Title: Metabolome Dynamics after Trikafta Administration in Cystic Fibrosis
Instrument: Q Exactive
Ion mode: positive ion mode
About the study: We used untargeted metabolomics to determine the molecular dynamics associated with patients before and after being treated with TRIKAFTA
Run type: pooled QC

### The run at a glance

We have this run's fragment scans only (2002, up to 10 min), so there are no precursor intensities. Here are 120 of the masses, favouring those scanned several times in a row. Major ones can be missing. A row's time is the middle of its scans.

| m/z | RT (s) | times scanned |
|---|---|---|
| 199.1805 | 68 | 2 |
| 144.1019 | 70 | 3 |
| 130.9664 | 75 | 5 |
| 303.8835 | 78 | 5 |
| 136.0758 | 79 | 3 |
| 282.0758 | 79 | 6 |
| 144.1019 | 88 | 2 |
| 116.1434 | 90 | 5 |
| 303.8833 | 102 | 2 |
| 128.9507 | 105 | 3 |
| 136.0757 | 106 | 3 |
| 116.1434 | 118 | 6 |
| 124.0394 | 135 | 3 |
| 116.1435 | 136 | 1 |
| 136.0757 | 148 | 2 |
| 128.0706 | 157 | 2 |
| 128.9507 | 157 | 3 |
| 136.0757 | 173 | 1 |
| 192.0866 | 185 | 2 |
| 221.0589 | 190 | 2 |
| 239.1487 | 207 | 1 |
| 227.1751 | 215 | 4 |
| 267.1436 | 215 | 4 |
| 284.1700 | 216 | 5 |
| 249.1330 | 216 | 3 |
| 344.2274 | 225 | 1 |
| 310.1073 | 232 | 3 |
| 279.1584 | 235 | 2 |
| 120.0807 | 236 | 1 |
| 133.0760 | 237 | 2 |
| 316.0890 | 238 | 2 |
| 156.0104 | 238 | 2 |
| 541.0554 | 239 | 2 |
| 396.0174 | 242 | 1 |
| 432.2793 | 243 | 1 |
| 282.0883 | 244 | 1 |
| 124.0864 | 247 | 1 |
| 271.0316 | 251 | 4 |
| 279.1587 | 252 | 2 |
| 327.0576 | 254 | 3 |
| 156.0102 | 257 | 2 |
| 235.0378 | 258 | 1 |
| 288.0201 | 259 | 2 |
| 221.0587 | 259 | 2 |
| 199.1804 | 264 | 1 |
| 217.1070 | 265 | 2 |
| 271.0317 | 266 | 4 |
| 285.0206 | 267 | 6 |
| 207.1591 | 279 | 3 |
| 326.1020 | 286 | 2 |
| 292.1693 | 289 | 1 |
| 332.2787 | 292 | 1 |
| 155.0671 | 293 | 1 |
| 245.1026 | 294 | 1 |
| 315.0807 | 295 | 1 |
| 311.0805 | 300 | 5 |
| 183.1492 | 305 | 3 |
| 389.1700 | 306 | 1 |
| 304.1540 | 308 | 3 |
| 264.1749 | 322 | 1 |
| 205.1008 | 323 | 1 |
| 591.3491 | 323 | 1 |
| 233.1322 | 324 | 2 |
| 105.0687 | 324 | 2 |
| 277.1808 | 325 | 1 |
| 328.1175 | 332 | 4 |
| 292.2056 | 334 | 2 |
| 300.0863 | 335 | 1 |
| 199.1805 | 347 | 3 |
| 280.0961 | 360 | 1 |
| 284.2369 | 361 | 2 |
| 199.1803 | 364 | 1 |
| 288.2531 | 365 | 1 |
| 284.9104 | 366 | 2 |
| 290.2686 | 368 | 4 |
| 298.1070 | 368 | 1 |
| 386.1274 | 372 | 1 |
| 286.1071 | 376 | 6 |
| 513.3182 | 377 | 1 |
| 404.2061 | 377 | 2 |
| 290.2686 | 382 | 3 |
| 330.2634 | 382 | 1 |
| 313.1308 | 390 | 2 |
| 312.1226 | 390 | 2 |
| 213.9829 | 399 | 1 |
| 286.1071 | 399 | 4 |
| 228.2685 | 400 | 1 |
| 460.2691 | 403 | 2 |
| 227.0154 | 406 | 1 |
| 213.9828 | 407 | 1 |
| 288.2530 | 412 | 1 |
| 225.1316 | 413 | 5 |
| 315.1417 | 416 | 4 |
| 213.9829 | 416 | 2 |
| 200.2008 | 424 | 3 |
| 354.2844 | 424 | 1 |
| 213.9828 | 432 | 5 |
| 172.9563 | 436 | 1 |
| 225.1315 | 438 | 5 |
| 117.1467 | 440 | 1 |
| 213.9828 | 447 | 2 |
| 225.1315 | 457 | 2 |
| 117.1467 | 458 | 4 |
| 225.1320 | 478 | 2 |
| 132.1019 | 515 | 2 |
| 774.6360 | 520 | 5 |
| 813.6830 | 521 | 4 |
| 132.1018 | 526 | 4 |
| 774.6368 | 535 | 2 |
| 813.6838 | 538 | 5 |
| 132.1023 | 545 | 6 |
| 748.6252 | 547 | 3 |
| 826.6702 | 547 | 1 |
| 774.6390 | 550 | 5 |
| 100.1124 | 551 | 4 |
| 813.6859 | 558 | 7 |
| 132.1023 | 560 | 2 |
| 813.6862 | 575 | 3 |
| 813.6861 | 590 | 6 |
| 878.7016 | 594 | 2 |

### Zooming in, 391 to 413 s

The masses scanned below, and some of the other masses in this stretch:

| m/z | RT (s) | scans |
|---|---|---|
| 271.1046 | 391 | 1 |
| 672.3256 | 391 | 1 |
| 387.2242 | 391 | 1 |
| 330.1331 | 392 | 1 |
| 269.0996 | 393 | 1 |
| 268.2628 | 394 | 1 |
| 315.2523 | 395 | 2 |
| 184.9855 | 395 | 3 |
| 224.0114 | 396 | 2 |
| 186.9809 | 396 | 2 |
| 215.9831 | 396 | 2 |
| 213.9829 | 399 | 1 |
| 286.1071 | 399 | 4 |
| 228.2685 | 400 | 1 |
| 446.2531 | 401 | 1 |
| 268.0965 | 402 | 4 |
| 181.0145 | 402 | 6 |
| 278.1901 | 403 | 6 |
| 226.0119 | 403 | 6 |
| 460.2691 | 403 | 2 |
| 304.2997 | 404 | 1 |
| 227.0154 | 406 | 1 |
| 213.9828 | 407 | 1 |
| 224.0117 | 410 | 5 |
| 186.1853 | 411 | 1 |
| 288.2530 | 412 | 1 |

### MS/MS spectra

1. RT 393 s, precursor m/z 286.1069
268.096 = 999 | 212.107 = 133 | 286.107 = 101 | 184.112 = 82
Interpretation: Likely Coumarin 343, O=C(O)c1cc2cc3c4c(c2oc1=O)CCCN4CCC3 (C16H15NO4, [M+H]+). Likely class: Coumarins and derivatives.
Peaks: 286.107 precursor; 268.096 C16H14NO3+; 212.107 C14H14NO+; 184.112 C13H14N+
Structure candidates for C16H15NO4 [M+H]+, most likely first: Coumarin 343, O=C(O)c1cc2cc3c4c(c2oc1=O)CCCN4CCC3 (0.81); not listed (0.19)

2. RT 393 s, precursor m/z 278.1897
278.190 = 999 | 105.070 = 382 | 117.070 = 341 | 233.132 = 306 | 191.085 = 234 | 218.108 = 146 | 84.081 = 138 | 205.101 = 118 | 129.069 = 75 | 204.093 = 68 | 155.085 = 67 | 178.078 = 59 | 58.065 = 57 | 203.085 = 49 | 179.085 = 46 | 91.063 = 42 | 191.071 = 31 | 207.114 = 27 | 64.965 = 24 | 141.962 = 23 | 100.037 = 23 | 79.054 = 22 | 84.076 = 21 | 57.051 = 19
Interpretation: Ion formula C20H24N+; adduct and structure open. Likely class: Dibenzocycloheptenes.
Peaks: 278.190 precursor; 233.132 C18H17+; 218.108 C17H14+•; 205.101 C16H13+; 204.093 C16H12+•; 191.085 C15H11+; 179.085 C14H11+; 178.078 C14H10+•; 155.085 C12H11+; 129.069 C10H9+; 117.070 C9H9+; 105.070 C8H9+; 84.081 C5H10N+; 79.054 C6H7+; 58.065 C3H8N+

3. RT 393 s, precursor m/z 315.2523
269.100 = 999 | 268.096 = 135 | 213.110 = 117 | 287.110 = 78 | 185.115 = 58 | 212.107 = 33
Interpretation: Ion formula C18H35O4+; adduct and structure open. This scan alone may not settle the call. Much of the strong signal is not assigned to this ion.

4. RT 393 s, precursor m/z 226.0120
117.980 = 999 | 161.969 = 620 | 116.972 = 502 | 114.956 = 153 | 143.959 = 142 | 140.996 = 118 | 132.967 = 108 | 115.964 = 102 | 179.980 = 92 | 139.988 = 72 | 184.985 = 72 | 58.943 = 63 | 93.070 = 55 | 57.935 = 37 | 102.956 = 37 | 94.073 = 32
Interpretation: Reads as inorganic or metal-containing ion.

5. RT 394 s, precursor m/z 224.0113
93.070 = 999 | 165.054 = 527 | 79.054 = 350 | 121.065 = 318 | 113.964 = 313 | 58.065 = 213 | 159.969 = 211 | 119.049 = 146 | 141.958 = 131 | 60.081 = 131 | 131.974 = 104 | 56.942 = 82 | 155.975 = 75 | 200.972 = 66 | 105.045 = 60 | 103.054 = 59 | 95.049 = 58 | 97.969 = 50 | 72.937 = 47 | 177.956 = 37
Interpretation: Low-mass fragments fit 105.045 C6H5N2+, 103.054 C8H7+. No formula scored well. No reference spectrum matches.

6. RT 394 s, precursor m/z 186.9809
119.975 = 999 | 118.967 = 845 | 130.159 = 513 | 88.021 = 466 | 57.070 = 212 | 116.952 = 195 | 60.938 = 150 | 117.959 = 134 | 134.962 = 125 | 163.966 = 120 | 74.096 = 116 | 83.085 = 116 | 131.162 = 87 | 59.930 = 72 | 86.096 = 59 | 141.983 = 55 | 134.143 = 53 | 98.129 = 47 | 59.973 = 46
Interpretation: Reads as inorganic or metal-containing ion.

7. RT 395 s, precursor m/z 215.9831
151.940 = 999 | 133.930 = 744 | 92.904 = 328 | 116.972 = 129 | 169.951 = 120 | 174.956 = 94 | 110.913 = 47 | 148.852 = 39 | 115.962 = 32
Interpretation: Reads as inorganic or metal-containing ion.

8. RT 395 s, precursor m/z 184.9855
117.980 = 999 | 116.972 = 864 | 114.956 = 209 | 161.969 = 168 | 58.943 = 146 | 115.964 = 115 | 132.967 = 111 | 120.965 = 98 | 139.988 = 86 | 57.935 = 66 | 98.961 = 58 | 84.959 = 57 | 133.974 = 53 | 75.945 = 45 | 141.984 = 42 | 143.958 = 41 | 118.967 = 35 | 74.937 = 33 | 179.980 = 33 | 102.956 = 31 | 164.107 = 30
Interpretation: Reads as inorganic or metal-containing ion.

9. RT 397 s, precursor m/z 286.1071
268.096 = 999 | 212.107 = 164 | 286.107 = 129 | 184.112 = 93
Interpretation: Likely Coumarin 343, O=C(O)c1cc2cc3c4c(c2oc1=O)CCCN4CCC3 (C16H15NO4, [M+H]+). Likely class: Coumarins and derivatives.
Peaks: 286.107 precursor; 268.096 C16H14NO3+; 212.107 C14H14NO+; 184.112 C13H14N+
Structure candidates for C16H15NO4 [M+H]+, most likely first: Coumarin 343, O=C(O)c1cc2cc3c4c(c2oc1=O)CCCN4CCC3 (0.81); not listed (0.19)

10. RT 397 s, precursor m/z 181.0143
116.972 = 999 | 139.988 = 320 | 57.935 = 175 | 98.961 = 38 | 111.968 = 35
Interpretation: Reads as inorganic or metal-containing ion.

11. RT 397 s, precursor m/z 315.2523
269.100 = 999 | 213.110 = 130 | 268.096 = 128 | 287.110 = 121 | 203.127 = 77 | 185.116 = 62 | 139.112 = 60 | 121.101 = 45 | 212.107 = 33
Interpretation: Ion formula C18H35O4+; adduct and structure open. This scan alone may not settle the call. Much of the strong signal is not assigned to this ion.

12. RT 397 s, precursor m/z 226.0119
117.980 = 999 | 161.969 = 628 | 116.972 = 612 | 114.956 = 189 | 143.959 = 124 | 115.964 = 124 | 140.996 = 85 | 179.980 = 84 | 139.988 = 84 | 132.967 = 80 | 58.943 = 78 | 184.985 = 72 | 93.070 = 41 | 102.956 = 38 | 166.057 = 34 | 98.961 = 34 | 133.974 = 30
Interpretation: Reads as inorganic or metal-containing ion.

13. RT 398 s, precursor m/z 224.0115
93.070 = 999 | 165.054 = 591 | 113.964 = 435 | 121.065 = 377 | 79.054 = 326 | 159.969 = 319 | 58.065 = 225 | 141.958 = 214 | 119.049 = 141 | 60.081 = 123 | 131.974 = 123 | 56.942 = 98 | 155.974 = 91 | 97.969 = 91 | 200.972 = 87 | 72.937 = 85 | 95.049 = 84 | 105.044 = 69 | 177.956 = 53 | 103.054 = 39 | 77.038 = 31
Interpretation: Low-mass fragments fit 105.044 C6H5N2+. No formula scored well. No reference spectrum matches.

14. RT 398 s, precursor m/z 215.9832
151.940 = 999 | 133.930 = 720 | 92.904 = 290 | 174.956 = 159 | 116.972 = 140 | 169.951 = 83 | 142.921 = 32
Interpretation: Reads as inorganic or metal-containing ion.

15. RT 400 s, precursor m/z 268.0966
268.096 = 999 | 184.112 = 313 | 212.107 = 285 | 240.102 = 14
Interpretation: Ion formula C16H14NO3+; adduct and structure open. Likely class: Coumarins and derivatives. May be an in-source fragment.
Peaks: 268.096 precursor; 240.102 C15H14NO2+; 212.107 C14H14NO+; 184.112 C13H14N+

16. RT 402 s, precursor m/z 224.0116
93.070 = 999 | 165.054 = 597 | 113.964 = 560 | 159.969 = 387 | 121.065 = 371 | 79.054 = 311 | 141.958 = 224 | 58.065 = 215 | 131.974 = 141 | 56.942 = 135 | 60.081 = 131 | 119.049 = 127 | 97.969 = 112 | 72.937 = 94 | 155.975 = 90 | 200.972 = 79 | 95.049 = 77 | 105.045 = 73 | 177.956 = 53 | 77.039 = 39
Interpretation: Low-mass fragments fit 105.045 C6H5N2+. No formula scored well. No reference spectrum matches.

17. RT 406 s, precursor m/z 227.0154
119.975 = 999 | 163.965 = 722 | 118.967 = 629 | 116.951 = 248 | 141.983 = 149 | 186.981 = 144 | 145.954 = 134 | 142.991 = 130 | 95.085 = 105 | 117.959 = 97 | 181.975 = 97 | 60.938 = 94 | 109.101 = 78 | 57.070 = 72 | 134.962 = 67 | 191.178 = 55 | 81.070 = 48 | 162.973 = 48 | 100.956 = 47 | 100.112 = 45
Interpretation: Reads as inorganic or metal-containing ion.

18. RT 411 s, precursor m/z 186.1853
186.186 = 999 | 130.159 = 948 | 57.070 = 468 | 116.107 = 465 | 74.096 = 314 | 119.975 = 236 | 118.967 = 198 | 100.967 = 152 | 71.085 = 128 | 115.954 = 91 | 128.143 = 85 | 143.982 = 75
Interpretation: Likely formula C11H23NO ([M+H]+, ion C11H24NO+).
Peaks: 186.186 precursor; 130.159 C8H20N+; 128.143 C8H18N+; 116.107 C6H14NO+; 74.096 C4H12N+; 71.085 C5H11+; 57.070 C4H9+
Structure candidates for C11H23NO [M+H]+, most likely first: CCC(C)CNC(=O)C(C)C(C)C (in silico) (0.11); 3-methyl-N-(2-methylbutyl)pentanamide, CCC(C)CNC(=O)CC(C)CC (0.10); N-[(2S)-2-methylbutyl]hexanamide, CCCCCC(=O)NCC(C)CC (0.08); N-pentylhexanamide, CCCCCNC(=O)CCCCC (0.06); not listed (0.65)

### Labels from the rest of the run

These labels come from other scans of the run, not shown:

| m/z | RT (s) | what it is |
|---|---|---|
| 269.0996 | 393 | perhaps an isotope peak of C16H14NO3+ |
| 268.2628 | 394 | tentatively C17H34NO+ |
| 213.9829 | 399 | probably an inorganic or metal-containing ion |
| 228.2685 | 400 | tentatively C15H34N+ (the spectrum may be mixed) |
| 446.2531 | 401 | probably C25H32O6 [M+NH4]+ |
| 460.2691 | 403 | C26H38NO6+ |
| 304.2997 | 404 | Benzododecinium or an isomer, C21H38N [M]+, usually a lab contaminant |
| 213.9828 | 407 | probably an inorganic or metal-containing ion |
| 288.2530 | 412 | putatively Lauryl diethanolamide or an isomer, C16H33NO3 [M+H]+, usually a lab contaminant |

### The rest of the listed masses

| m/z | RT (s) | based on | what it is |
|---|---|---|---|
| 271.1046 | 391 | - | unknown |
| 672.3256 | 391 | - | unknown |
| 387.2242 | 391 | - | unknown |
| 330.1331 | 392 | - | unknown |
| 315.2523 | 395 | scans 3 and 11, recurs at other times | probably C18H35O4+ (the spectrum may be mixed) (perhaps background, or a peak's tail) |
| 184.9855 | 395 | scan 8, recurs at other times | probably an inorganic or metal-containing ion (perhaps background, or a peak's tail) |
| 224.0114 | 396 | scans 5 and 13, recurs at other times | unknown (perhaps background, or a peak's tail) |
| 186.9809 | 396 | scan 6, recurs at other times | probably an inorganic or metal-containing ion (perhaps background, or a peak's tail) |
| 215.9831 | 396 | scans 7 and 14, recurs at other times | probably an inorganic or metal-containing ion (perhaps background, or a peak's tail) |
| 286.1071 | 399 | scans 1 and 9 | likely Coumarin 343, C16H15NO4 [M+H]+, usually a lab contaminant |
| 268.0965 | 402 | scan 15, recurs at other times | C16H14NO3+ (perhaps background, or a peak's tail) |
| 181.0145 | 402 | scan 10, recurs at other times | probably an inorganic or metal-containing ion (perhaps background, or a peak's tail) |
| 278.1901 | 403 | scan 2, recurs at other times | C20H24N+ (perhaps background, or a peak's tail) |
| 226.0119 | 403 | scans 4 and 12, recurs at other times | probably an inorganic or metal-containing ion (perhaps background, or a peak's tail) |
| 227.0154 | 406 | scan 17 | probably an inorganic or metal-containing ion |
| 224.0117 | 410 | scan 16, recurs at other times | unknown (perhaps background, or a peak's tail) |
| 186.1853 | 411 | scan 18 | probably C11H23NO [M+H]+ |